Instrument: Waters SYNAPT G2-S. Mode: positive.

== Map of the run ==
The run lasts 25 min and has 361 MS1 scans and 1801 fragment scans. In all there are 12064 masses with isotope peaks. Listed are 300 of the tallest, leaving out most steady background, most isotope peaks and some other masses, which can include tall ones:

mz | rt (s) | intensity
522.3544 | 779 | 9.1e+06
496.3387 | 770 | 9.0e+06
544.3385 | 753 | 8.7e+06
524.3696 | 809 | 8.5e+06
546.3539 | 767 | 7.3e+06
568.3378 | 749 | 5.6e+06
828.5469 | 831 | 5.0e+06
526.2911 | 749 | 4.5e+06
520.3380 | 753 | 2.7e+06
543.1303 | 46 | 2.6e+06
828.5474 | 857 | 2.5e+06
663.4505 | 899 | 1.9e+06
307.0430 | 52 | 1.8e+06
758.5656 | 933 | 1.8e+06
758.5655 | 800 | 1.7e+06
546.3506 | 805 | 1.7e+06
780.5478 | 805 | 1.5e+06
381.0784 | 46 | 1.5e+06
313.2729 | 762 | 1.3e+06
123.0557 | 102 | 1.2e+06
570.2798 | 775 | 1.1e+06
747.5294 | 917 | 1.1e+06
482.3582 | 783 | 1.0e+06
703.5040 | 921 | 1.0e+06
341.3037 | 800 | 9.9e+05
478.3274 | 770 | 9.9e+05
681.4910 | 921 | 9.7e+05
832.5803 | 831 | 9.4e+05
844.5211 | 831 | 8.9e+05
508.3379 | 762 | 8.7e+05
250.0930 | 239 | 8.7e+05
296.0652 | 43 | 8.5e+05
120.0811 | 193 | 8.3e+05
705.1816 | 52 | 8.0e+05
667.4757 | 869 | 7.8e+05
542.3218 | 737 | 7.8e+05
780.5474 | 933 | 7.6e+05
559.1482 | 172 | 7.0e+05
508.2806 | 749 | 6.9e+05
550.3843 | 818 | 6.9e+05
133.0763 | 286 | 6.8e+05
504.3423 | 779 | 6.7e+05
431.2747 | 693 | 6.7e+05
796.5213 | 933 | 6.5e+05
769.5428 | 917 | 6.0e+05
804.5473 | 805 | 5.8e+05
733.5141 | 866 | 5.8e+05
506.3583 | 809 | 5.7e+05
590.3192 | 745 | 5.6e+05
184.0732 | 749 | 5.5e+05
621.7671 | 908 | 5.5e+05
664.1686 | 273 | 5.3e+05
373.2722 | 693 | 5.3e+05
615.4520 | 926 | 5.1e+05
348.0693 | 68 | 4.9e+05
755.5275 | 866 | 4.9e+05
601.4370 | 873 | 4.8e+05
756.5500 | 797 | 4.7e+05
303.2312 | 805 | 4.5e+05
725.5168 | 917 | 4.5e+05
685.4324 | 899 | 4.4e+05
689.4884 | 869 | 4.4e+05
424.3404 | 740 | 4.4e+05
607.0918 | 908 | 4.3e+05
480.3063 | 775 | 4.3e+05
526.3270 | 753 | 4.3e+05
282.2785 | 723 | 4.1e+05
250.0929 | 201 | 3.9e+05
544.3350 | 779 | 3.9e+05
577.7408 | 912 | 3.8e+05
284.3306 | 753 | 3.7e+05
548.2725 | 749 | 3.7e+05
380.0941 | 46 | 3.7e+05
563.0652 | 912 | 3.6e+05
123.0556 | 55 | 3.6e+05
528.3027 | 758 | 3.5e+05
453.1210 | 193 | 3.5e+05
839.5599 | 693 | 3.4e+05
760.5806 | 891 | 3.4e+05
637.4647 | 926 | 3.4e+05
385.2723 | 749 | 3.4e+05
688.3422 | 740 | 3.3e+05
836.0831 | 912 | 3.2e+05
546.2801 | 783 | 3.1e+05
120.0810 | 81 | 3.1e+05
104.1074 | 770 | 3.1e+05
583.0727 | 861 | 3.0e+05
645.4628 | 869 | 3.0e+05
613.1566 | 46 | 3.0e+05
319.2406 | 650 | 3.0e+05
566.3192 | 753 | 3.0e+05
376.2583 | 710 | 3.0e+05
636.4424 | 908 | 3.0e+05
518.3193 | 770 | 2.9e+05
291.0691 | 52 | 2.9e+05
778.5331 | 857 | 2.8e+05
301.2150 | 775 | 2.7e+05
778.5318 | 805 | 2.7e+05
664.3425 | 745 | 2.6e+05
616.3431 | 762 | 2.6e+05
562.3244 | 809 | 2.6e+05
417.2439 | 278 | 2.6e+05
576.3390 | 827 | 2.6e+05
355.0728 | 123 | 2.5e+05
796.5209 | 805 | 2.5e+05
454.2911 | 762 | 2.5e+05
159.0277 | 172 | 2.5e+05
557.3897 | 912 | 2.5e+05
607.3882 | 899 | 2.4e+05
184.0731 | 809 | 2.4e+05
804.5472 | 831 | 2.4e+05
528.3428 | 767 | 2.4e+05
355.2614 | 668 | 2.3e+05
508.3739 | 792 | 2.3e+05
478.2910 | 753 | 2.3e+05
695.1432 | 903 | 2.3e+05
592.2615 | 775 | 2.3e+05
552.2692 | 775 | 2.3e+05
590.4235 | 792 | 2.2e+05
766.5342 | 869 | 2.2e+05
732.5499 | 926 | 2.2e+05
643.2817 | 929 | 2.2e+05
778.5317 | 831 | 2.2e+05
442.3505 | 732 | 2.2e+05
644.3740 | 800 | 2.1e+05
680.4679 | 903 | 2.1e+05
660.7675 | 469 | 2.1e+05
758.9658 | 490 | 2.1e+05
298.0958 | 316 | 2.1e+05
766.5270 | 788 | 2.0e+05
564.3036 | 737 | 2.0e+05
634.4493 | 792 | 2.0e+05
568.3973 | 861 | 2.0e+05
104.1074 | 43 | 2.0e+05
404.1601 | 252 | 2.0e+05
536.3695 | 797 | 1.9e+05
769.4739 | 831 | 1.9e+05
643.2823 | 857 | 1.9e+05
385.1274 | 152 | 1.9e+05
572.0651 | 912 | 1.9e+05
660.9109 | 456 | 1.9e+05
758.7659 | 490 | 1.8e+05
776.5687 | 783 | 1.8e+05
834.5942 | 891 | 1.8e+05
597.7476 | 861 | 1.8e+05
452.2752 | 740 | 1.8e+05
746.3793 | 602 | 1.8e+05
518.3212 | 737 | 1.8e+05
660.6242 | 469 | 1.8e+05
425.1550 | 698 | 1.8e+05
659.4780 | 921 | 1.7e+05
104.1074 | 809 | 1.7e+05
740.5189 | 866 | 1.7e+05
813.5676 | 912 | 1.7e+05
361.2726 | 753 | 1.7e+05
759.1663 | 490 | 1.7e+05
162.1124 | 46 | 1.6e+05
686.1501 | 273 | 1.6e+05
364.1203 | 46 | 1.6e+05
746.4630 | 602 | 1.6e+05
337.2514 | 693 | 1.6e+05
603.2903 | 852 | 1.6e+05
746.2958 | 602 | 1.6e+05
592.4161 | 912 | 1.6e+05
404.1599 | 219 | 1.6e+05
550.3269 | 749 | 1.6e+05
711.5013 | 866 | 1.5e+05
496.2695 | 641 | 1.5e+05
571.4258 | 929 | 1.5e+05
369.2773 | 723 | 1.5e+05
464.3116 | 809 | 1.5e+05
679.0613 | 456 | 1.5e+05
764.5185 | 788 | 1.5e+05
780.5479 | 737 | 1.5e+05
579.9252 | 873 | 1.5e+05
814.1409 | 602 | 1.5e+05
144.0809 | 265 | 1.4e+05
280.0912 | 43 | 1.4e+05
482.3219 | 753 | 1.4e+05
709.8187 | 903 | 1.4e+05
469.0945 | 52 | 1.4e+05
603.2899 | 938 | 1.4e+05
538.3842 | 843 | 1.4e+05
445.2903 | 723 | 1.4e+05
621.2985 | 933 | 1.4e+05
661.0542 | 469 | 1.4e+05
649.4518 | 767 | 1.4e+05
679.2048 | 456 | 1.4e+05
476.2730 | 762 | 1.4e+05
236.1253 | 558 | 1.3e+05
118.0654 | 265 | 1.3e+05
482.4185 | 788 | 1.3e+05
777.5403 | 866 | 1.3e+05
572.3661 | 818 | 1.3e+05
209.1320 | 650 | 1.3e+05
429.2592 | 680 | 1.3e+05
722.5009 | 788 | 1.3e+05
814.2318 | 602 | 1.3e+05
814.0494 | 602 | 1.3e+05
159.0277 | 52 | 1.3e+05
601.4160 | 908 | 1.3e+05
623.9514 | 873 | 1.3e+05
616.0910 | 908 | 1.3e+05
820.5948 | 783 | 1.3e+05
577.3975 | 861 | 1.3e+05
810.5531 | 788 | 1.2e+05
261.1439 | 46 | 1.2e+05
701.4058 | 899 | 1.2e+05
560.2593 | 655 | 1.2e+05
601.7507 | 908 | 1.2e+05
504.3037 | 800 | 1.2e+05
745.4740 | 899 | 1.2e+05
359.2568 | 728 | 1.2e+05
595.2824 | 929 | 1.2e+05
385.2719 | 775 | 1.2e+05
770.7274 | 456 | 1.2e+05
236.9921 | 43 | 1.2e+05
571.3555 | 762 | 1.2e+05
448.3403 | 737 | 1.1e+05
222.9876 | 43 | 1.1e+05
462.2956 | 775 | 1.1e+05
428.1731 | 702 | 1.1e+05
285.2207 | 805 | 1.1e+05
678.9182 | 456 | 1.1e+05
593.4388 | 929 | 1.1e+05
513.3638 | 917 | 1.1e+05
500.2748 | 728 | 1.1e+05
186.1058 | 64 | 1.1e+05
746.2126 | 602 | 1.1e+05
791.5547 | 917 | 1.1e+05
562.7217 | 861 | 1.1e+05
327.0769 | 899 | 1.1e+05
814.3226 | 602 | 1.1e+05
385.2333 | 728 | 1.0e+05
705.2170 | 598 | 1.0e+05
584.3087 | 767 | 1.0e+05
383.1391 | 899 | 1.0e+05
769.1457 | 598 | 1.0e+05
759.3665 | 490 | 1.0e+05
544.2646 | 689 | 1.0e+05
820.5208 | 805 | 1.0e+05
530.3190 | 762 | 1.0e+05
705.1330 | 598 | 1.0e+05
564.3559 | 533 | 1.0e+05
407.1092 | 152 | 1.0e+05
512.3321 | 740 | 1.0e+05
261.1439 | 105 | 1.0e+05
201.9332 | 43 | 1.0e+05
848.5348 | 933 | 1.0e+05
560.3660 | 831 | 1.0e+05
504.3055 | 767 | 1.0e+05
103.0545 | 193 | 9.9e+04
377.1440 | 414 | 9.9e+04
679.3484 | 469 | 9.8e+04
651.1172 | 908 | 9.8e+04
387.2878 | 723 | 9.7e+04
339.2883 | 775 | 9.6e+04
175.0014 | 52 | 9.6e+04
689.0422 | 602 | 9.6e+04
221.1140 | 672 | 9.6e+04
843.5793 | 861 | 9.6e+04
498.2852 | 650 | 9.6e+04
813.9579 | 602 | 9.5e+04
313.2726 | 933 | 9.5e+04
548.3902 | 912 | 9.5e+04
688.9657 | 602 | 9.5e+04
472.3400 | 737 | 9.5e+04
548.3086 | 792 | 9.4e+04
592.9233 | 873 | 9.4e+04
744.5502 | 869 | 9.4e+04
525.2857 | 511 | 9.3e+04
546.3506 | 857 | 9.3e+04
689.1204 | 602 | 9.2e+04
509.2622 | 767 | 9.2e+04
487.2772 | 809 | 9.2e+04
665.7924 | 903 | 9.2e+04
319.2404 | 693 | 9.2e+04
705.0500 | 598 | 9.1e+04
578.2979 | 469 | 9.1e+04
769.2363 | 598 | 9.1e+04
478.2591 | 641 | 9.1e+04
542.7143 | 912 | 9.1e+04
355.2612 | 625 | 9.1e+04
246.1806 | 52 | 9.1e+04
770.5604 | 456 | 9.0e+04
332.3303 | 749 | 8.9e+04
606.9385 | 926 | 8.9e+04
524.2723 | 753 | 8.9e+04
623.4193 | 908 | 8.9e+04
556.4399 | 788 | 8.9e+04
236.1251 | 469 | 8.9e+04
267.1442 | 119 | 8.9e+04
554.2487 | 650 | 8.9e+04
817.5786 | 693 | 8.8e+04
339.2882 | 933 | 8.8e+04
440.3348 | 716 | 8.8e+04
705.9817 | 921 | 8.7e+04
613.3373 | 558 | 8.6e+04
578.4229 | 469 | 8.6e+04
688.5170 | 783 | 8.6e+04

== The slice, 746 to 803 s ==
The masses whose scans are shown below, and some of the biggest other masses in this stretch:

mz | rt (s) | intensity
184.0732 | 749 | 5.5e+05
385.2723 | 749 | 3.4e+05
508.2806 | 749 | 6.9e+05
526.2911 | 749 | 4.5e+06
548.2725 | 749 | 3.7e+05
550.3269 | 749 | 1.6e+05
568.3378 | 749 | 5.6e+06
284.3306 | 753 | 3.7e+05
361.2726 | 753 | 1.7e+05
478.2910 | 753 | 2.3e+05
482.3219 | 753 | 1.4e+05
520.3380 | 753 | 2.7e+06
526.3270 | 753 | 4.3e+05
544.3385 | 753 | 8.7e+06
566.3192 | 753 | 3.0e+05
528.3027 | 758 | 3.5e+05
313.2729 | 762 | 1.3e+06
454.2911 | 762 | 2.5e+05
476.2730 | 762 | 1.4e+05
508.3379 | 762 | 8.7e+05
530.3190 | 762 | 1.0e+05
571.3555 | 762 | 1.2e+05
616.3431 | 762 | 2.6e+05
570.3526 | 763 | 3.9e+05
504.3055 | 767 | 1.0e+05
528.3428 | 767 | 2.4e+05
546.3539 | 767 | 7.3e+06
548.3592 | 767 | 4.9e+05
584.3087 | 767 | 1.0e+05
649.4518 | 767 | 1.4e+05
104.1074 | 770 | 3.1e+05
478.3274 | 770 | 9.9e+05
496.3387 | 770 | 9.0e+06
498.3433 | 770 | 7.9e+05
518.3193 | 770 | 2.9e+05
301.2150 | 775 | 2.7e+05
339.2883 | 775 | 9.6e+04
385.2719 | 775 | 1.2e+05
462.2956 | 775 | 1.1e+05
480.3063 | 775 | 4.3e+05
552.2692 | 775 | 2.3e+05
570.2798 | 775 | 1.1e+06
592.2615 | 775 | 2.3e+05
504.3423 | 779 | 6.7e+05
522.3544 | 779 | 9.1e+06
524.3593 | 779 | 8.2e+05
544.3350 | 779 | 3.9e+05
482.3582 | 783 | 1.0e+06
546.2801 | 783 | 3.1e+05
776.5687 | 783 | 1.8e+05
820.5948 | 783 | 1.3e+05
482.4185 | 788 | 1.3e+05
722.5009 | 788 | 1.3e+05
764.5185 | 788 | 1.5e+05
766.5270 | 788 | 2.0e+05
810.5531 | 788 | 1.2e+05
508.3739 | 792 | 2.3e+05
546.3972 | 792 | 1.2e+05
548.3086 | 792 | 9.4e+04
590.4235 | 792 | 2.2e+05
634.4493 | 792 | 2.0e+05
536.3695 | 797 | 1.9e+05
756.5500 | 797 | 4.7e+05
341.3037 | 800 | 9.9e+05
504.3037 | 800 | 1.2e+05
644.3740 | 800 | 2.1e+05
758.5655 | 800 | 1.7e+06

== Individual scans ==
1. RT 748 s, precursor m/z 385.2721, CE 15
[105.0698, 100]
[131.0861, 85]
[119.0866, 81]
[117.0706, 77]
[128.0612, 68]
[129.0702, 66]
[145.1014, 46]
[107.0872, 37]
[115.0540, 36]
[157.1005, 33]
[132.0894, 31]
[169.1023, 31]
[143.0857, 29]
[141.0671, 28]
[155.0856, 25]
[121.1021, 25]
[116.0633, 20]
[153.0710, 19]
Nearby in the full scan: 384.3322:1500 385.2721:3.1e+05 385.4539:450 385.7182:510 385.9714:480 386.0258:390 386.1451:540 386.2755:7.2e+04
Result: Formula only (level 4): ion C25H37O3+; adduct uncertain.
Peaks:
- 105.0698 = C8H9+
- 115.0540 = C9H7+
- 117.0706 = C9H9+
- 119.0866 = C9H11+
- 121.1021 = C9H13+
- 129.0702 = C10H9+
- 131.0861 = C10H11+
- 143.0857 = C11H11+
- 145.1014 = C11H13+
- 153.0710 = C12H9+
- 155.0856 = C12H11+
- 157.1005 = C12H13+
- 169.1023 = C13H13+

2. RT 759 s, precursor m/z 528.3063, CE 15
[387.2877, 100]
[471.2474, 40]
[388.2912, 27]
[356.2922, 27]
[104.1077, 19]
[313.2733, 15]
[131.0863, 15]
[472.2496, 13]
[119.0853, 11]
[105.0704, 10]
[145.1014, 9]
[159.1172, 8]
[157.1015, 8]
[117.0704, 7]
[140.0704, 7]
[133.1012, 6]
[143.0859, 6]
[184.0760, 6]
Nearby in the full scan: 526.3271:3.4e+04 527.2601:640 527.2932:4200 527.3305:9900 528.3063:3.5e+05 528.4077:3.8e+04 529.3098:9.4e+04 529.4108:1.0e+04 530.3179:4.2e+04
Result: Composition C27H47NO7P+; not identified further. Class: Glycerophospholipids.
Peaks:
- 104.1077 = C5H14NO+
- 105.0704 = C8H9+
- 117.0704 = C9H9+
- 119.0853 = C9H11+
- 131.0863 = C10H11+
- 133.1012 = C10H13+
- 140.0704 = C7H10NO2+
- 143.0859 = C11H11+
- 145.1014 = C11H13+
- 157.1015 = C12H13+
- 159.1172 = C12H15+
- 184.0760 = C12H10NO+
- 313.2733 = C19H37O3+
- 387.2877 = C25H39O3+

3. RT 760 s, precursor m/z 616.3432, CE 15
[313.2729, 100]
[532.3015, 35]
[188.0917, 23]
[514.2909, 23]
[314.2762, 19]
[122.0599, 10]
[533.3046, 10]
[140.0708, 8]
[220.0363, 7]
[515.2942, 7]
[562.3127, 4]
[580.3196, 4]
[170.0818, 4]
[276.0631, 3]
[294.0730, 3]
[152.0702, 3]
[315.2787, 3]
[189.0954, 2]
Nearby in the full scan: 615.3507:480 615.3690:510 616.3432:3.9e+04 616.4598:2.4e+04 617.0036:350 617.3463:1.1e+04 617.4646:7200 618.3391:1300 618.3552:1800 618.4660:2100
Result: Likely formula C27H54NO12P ([M+H]+, ion C27H55NO12P+). Class: Glycerophospholipids.
Ranked candidates for C27H54NO12P [M+H]+:
- 0.41 CCCCCCCCCCCCCCCC(=O)OCC(O)COP(=O)(O)OCCNCC1(O)OCC(O)C(O)C1O
- 0.13 CCCCCCCCCCCCCCCC(=O)OC(CO)COP(=O)(O)OCCNCC1(O)OCC(O)C(O)C1O
- 0.46 something else
Peaks:
- 122.0599 = C7H8NO+
- 140.0708 = C7H10NO2+
- 188.0917 = C8H14NO4+
- 220.0363 = C7H11NO5P+
- 313.2729 = C19H37O3+
- 562.3127 = C27H49NO9P+ loss of 3 H2O

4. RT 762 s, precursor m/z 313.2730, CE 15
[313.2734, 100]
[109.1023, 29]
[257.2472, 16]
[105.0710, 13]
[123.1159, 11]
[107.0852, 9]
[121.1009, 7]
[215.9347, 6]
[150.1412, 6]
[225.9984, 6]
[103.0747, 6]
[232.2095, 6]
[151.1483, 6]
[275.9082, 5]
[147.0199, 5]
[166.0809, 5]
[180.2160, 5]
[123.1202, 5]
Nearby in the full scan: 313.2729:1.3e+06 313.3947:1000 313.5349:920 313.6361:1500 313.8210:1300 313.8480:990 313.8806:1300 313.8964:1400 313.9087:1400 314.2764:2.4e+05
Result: Ion formula probably C19H37O3+.

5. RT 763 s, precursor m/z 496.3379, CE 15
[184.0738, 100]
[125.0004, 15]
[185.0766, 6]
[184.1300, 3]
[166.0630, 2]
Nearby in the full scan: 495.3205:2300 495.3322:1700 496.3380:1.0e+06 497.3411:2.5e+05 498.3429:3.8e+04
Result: Composition C24H51NO7P+; not identified further. Class: Glycerophospholipids.
Peaks:
- 125.0004 = C2H6O4P+
- 184.0738 = C5H15NO4P+

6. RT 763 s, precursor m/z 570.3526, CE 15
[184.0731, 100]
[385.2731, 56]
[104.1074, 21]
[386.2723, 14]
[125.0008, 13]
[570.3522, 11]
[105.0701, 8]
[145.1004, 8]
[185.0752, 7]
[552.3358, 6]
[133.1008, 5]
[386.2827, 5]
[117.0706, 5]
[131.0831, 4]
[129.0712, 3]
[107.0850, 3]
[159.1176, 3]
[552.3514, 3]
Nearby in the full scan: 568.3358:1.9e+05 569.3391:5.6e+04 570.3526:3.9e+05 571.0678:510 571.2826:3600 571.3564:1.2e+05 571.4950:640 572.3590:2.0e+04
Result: Level 3: LPC 22:5 | C30H52NO7P | [M+H]+. Double-bond position and branching are not determined.
Peaks:
- 104.1074 = C5H14NO+
- 105.0701 = C8H9+
- 117.0706 = C9H9+
- 125.0008 = C2H6O4P+
- 133.1008 = C10H13+
- 145.1004 = C11H13+
- 184.0731 = C5H15NO4P+
- 570.3522 = precursor

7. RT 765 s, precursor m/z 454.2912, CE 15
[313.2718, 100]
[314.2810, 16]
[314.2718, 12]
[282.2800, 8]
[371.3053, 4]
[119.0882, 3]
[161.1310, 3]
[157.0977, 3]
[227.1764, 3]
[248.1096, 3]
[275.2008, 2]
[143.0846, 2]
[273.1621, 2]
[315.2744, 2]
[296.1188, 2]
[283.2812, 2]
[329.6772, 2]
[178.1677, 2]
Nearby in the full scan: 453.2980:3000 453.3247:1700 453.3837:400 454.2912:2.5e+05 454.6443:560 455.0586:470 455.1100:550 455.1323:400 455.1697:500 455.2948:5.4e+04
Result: Lipid: LPE 16:0 (C21H44NO7P, [M+H]+). The spectrum gives chain length, not branching or attachment site.
Peaks:
- 282.2800 = C18H36NO+

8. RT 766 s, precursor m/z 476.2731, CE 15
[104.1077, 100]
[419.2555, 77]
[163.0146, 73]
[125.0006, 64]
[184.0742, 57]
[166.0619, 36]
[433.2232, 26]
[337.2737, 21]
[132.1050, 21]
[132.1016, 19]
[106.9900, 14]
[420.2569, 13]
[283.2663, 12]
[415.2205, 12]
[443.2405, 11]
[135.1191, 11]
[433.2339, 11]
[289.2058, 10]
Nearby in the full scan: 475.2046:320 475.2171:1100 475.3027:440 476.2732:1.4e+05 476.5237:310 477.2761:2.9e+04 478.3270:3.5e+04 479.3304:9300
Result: Comes out with scan 7, and the two masses fit one molecule, C21H44NO7P, as [M+H]+ there and [M+Na]+ here. Tentatively the lipid LPC 13:0 (C21H44NO7P, [M+Na]+). A better scan would help confirm this.
Peaks:
- 104.1077 = C5H14NO+
- 106.9900 = C2H4O3P+
- 132.1016 = C6H14NO2+
- 289.2058 = C18H27NO2+•
- 415.2205 = C19H37NaO6P+ loss of C2H7NO
- 433.2339 = C19H39NaO7P+ loss of C2H5N

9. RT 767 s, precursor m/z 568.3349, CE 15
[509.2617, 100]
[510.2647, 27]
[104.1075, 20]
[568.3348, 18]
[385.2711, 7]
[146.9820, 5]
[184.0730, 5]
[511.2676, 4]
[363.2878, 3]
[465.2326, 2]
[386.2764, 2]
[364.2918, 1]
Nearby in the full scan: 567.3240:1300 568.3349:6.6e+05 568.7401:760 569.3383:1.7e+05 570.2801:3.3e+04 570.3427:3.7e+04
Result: Likely formula C28H52NO7P ([M+Na]+, ion C28H52NNaO7P+). Class: Glycerophospholipids.
Peaks:
- 104.1075 = C5H14NO+
- 146.9820 = C2H5NaO4P+
- 509.2617 = C25H43NaO7P+ loss of C3H9N
- 568.3348 = precursor

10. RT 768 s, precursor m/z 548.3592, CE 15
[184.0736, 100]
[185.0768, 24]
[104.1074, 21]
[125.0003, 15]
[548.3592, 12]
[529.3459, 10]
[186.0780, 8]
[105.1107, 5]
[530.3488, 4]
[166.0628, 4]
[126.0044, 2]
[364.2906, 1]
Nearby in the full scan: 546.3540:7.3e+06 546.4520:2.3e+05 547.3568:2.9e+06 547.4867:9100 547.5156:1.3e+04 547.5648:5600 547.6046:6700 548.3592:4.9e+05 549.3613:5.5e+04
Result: Tentatively the lipid LPC 20:3 (C28H52NO7P, [M+H]+). The selected precursor is its M+2 isotope peak.

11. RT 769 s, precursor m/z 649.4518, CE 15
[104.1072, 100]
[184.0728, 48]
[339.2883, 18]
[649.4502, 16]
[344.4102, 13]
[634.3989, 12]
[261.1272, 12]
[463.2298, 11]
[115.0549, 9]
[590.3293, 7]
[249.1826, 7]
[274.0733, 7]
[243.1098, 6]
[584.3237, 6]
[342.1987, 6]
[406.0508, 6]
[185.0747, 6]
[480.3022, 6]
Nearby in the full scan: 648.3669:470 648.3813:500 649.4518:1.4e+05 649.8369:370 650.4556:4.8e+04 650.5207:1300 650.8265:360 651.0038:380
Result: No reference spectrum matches. No formula scored well. Fragments with one fitting formula: 115.0549 C9H7+, 104.1072 C5H14NO+.

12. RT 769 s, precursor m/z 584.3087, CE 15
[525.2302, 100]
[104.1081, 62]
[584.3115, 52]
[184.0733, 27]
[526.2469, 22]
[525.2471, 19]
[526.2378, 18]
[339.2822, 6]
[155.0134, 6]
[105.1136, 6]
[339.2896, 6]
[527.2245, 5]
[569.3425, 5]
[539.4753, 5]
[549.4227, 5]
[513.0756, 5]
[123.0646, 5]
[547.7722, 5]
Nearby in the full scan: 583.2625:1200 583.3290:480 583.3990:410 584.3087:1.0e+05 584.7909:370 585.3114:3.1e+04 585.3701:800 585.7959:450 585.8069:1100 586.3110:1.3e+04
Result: Composition C28H52KNO7P+; not identified further. Another ion of the same compound would help confirm this.

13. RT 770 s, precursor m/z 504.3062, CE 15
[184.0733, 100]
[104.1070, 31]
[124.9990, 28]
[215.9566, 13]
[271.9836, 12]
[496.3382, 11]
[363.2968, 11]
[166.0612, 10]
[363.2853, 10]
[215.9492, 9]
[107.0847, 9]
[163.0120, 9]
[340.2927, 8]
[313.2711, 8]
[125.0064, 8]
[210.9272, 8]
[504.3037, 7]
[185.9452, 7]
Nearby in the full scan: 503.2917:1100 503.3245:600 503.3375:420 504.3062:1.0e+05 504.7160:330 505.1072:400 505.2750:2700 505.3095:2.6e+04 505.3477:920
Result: Ion formula probably C25H47NO7P+. Class: Glycerophospholipids.
Peaks:
- 104.1070 = C5H14NO+
- 107.0847 = C8H11+
- 184.0733 = C5H15NO4P+
- 504.3037 = precursor

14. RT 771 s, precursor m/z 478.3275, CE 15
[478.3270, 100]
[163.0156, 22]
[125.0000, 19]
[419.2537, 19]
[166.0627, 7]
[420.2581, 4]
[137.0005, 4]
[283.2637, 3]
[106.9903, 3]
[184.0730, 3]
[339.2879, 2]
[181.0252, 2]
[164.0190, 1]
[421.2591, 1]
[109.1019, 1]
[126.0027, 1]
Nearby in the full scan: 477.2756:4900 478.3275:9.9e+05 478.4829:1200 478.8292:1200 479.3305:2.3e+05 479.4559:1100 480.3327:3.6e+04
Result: Probably LPC O-16:2, C24H48NO6P, as [M+H]+.
Peaks:
- 106.9903 = C2H4O3P+
- 125.0000 = C2H6O4P+
- 137.0005 = C3H6O4P+
- 163.0156 = C5H8O4P+
- 166.0627 = C5H13NO3P+
- 181.0252 = C5H10O5P+
- 184.0730 = C5H15NO4P+
- 283.2637 = C18H35O2+
- 339.2879 = C21H39O3+
- 419.2537 = C21H40O6P+ loss of C3H9N
- 478.3270 = precursor

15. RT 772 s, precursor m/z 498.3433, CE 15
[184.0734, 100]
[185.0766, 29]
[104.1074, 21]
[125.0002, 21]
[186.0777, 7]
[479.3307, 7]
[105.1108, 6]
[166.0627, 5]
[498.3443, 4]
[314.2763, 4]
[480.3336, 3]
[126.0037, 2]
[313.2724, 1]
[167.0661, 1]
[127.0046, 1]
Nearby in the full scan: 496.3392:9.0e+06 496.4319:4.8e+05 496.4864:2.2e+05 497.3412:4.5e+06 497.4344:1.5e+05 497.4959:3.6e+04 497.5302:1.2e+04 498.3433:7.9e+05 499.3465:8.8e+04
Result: Composition C24H51NO7P+; not identified further. The selected precursor is its M+2 isotope peak.

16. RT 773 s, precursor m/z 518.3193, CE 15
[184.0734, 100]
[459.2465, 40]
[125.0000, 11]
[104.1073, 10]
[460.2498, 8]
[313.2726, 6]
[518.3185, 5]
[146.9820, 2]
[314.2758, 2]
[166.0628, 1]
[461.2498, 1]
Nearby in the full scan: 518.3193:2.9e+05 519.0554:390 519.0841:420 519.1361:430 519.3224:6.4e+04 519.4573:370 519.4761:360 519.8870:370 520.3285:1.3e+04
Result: Composition C24H50NNaO7P+; not identified further. Class: Glycerophospholipids.
Peaks:
- 104.1073 = C5H14NO+
- 313.2726 = C19H37O3+
- 459.2465 = C21H41NaO7P+ loss of C3H9N
- 518.3185 = precursor

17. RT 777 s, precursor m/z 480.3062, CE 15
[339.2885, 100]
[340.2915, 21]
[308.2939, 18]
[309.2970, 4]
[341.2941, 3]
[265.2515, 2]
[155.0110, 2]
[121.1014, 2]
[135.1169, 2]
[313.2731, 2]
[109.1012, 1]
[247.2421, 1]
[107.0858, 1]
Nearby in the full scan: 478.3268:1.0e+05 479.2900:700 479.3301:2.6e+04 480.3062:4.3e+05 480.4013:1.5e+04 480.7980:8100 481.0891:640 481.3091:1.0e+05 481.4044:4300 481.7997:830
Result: [M+H]+ of LPE 18:1, C23H46NO7P (rule-based lipid annotation). The chain is known only by its carbons and double bonds.
Peaks:
- 308.2939 = C20H38NO+
- 339.2885 = C21H39O3+

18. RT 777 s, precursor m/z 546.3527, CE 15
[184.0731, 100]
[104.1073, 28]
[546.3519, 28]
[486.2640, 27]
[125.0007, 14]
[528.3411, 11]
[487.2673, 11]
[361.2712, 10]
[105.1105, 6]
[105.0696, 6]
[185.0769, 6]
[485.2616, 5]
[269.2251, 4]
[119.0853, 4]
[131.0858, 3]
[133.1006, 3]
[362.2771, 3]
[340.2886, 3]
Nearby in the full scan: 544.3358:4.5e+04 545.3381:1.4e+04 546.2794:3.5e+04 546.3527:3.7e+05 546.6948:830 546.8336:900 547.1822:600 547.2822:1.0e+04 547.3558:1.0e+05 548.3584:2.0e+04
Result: Lipid: LPC 20:3 (C28H52NO7P, [M+H]+). Double-bond position and branching are not determined.
Peaks:
- 104.1073 = C5H14NO+
- 105.0696 = C8H9+
- 125.0007 = C2H6O4P+
- 184.0731 = C5H15NO4P+
- 269.2251 = C20H29+
- 546.3519 = precursor

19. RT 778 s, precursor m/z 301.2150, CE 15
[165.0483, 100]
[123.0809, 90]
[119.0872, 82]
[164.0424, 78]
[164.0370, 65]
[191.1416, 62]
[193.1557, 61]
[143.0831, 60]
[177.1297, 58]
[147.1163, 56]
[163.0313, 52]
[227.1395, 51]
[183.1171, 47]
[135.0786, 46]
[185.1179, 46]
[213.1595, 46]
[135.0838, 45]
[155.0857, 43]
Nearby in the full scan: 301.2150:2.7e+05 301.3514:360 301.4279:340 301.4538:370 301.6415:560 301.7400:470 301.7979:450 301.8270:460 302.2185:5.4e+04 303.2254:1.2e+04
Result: Ion formula probably C20H29O2+. Much of the strong signal is not assigned to this ion.

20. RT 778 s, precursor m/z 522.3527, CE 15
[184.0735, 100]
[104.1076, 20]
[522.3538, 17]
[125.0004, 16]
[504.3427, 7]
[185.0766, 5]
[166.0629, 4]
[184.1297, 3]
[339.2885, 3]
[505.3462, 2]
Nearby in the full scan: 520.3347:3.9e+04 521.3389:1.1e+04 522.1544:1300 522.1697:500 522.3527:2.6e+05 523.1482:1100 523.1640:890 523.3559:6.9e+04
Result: Lipid: LPC 18:1 (C26H52NO7P, [M+H]+).
Peaks:
- 104.1076 = C5H14NO+
- 125.0004 = C2H6O4P+
- 166.0629 = C5H13NO3P+
- 184.0735 = C5H15NO4P+
- 504.3427 = C26H51NO6P+ loss of H2O
- 522.3538 = precursor

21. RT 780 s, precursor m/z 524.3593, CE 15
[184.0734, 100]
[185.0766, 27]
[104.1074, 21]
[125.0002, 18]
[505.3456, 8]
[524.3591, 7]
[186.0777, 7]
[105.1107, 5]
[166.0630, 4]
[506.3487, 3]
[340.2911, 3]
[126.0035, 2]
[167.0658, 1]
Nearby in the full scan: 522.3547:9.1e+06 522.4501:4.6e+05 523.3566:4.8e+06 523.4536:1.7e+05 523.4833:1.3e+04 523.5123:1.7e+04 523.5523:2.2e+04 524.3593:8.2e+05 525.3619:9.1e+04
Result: Composition C26H53NO7P+; not identified further. Class: Glycerophospholipids. The selected precursor is its M+2 isotope peak.

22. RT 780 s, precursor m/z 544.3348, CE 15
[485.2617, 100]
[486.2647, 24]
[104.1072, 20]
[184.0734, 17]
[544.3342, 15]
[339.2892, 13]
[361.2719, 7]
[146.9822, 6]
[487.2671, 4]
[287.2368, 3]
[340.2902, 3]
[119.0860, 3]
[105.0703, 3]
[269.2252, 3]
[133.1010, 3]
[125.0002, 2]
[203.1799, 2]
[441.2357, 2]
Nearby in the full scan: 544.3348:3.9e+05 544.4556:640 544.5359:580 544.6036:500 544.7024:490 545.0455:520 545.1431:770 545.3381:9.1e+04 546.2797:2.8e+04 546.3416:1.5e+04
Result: Comes out with scan 20, and the two masses fit one molecule, C26H52NO7P, as [M+H]+ there and [M+Na]+ here. So this ion is probably C26H52NNaO7P+.
Peaks:
- 104.1072 = C5H14NO+
- 146.9822 = C2H5NaO4P+
- 361.2719 = C21H38NaO3+
- 485.2617 = C23H43NaO7P+ loss of C3H9N
- 544.3342 = precursor

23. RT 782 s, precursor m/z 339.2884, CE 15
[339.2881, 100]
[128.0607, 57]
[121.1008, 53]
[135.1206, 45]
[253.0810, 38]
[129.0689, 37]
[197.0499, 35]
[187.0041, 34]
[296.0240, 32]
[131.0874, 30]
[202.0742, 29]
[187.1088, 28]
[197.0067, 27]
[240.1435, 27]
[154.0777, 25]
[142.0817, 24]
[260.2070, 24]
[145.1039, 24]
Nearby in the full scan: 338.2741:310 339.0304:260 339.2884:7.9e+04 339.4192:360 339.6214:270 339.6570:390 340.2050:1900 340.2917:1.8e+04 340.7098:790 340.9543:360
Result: Comes out with scan 14, whose fragments include this mass, so it may be a piece broken off in the ion source. Going by this scan only: Ion formula probably C21H39O3+. Much of the strong signal is not assigned to this ion.

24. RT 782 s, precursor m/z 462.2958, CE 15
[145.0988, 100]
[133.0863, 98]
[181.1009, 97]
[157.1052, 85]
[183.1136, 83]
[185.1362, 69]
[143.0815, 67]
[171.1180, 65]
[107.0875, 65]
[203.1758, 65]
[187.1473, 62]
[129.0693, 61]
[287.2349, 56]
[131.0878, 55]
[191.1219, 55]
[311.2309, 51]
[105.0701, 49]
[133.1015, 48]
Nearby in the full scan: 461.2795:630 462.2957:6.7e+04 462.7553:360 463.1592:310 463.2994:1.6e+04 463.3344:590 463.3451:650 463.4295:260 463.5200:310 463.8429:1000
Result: Composition C23H45NO6P+; not identified further. Another ion of the same compound would help confirm this.

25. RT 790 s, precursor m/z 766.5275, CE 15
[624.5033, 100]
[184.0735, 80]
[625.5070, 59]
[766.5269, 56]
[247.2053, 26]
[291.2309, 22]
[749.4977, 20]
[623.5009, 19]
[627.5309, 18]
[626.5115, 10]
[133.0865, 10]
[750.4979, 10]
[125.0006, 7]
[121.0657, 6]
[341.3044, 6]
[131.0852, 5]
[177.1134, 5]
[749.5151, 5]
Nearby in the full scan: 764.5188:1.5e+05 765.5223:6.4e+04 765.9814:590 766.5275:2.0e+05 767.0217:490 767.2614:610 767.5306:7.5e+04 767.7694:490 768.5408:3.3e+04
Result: Ion formula probably C43H75NO8P+. The selected precursor is its M+2 isotope peak.

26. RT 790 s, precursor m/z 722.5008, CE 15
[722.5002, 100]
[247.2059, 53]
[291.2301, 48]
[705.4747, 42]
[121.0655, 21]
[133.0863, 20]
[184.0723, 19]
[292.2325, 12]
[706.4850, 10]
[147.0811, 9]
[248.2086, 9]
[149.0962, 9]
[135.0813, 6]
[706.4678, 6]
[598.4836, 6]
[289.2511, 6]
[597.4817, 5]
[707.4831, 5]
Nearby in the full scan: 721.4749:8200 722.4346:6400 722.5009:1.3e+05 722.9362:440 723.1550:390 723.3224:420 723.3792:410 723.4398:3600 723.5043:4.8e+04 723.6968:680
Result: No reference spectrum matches. No formula scored well. Fragments with one fitting formula: 135.0813 C9H11O+, 133.0863 C6H13O3+, 121.0655 C8H9O+.

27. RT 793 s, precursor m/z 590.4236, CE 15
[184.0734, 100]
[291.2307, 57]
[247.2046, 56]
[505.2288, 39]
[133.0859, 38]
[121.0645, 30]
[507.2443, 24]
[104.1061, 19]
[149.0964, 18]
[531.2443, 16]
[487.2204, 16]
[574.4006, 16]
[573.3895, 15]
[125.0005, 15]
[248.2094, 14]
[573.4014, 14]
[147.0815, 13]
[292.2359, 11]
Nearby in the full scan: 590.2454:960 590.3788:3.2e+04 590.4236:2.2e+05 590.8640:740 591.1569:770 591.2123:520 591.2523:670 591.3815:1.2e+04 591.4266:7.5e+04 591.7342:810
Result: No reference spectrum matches. No formula scored well. Losses from the precursor: NH3 to 573.4014.

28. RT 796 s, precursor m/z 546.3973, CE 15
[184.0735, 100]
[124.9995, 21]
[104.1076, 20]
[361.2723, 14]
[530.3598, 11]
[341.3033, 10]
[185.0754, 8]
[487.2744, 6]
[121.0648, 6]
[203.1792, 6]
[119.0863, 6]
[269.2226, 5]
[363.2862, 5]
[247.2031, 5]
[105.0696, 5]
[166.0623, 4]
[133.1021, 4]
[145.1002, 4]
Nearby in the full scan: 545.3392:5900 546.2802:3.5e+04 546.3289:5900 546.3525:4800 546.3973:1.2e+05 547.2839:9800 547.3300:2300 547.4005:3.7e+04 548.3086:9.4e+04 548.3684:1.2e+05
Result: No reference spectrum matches. No formula scored well. Fragments with one fitting formula: 119.0863 C9H11+, 104.1076 C5H14NO+.

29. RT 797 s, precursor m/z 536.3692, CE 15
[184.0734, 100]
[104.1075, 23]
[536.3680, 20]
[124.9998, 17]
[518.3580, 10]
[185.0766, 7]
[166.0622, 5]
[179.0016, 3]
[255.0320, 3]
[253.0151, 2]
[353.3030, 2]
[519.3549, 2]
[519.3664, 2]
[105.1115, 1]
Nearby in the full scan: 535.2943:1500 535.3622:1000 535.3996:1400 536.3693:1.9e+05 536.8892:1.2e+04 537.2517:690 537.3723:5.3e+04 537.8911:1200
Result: [M+H]+ of LPC 19:1, C27H54NO7P (rule-based lipid annotation).
Peaks:
- 104.1075 = C5H14NO+
- 124.9998 = C2H6O4P+
- 166.0622 = C5H13NO3P+
- 184.0734 = C5H15NO4P+
- 518.3580 = C27H53NO6P+ loss of H2O
- 536.3680 = precursor

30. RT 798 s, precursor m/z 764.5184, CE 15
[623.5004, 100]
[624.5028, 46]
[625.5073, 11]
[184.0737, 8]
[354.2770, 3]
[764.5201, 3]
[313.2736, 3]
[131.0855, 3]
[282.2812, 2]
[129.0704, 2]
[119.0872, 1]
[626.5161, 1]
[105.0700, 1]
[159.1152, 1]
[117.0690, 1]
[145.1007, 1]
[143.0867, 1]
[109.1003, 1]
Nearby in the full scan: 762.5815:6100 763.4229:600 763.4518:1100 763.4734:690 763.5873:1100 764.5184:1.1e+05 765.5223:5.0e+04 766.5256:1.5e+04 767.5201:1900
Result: Composition C43H75NO8P+; not identified further.

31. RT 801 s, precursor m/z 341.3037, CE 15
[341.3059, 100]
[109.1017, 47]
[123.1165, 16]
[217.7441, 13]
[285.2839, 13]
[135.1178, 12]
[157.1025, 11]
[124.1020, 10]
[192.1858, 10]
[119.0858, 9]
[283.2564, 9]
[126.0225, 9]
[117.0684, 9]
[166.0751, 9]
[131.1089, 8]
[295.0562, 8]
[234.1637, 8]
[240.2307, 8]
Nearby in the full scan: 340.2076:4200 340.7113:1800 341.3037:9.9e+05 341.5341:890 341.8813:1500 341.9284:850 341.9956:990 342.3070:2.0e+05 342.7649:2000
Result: Ion formula probably C21H41O3+. Possibly formed in the source.

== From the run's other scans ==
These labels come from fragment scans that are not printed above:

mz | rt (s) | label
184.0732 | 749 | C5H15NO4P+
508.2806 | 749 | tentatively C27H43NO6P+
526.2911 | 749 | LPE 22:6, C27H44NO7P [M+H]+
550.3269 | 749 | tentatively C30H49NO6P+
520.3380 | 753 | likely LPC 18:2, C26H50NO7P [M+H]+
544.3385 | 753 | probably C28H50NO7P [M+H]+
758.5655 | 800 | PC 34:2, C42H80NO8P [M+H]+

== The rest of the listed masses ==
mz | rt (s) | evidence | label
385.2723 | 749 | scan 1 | C25H37O3+
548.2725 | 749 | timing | probably [M+Na]+ of the molecule that gives 526.2911 (LPE 22:6)
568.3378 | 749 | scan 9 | probably C28H52NO7P [M+Na]+
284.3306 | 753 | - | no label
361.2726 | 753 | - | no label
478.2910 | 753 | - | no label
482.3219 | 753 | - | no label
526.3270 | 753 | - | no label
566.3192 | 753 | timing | probably [M+Na]+ of the molecule that gives 544.3385 (C28H50NO7P)
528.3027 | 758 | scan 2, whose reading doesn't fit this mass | no label
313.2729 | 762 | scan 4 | tentatively C19H37O3+
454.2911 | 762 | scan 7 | LPE 16:0, C21H44NO7P [M+H]+
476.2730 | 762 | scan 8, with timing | probably [M+Na]+ of the molecule that gives 454.2911 (LPE 16:0)
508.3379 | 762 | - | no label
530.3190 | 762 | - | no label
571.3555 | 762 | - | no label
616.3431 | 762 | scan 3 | probably C27H54NO12P [M+H]+
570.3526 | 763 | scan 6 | LPC 22:5, C30H52NO7P [M+H]+
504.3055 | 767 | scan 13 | tentatively C25H47NO7P+
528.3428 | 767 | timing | probably [M+H-H2O]+ of the molecule that gives 546.3539 (LPC 20:3)
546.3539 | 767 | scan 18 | LPC 20:3, C28H52NO7P [M+H]+
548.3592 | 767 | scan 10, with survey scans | probably an isotope peak of 546.3539
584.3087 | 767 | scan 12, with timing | probably [M+K]+ of the molecule that gives 546.3539 (LPC 20:3)
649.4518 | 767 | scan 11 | no label
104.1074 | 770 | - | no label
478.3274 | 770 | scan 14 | likely LPC O-16:2, C24H48NO6P [M+H]+
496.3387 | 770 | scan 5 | C24H51NO7P+
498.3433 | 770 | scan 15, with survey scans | probably an isotope peak of 496.3387
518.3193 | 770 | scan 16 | C24H50NNaO7P+
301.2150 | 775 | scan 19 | tentatively C20H29O2+ (the spectrum may be mixed)
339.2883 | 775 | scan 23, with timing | C21H39O3+, probably an in-source fragment of the molecule that gives 478.3274 (likely LPC O-16:2)
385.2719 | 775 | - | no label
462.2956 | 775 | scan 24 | probably C23H45NO6P+
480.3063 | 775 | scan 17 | LPE 18:1, C23H46NO7P [M+H]+
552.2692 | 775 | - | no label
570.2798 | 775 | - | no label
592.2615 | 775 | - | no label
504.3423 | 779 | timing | probably [M+H-H2O]+ of the molecule that gives 522.3544 (LPC 18:1)
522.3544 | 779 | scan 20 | LPC 18:1, C26H52NO7P [M+H]+
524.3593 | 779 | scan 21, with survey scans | probably an isotope peak of 522.3544
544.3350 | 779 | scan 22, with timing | probably [M+Na]+ of the molecule that gives 522.3544 (LPC 18:1)
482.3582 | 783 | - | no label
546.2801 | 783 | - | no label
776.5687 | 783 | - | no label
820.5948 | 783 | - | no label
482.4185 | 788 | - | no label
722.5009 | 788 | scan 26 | no label
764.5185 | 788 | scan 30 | probably C43H75NO8P+
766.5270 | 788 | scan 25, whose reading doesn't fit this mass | no label
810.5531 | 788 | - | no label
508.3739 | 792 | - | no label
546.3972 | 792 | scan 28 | no label
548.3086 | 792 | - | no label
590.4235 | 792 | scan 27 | no label
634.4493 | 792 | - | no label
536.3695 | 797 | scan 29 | LPC 19:1, C27H54NO7P [M+H]+
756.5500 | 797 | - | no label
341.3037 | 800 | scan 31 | tentatively C21H41O3+
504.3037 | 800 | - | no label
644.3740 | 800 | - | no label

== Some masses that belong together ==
- At 749 s, 2 masses probably come from one molecule, LPE 22:6 (C27H44NO7P): 526.2911 [M+H]+ and 548.2725 [M+Na]+.
- At 753 s, 2 masses probably come from one molecule, C28H50NO7P: 544.3385 [M+H]+ and 566.3192 [M+Na]+.
- At 762 s, 2 masses probably come from one molecule, LPE 16:0 (C21H44NO7P): 454.2911 [M+H]+ and 476.2730 [M+Na]+.
- At 767 s, 3 masses probably come from one molecule, LPC 20:3 (C28H52NO7P): 546.3539 [M+H]+, 584.3087 [M+K]+ and 528.3428 [M+H-H2O]+.
- At 770 s, 2 masses probably come from one molecule, likely LPC O-16:2 (C24H48NO6P): 478.3274 [M+H]+ and 339.2883 fragment.
- At 779 s, 3 masses probably come from one molecule, LPC 18:1 (C26H52NO7P): 522.3544 [M+H]+, 544.3350 [M+Na]+ and 504.3423 [M+H-H2O]+.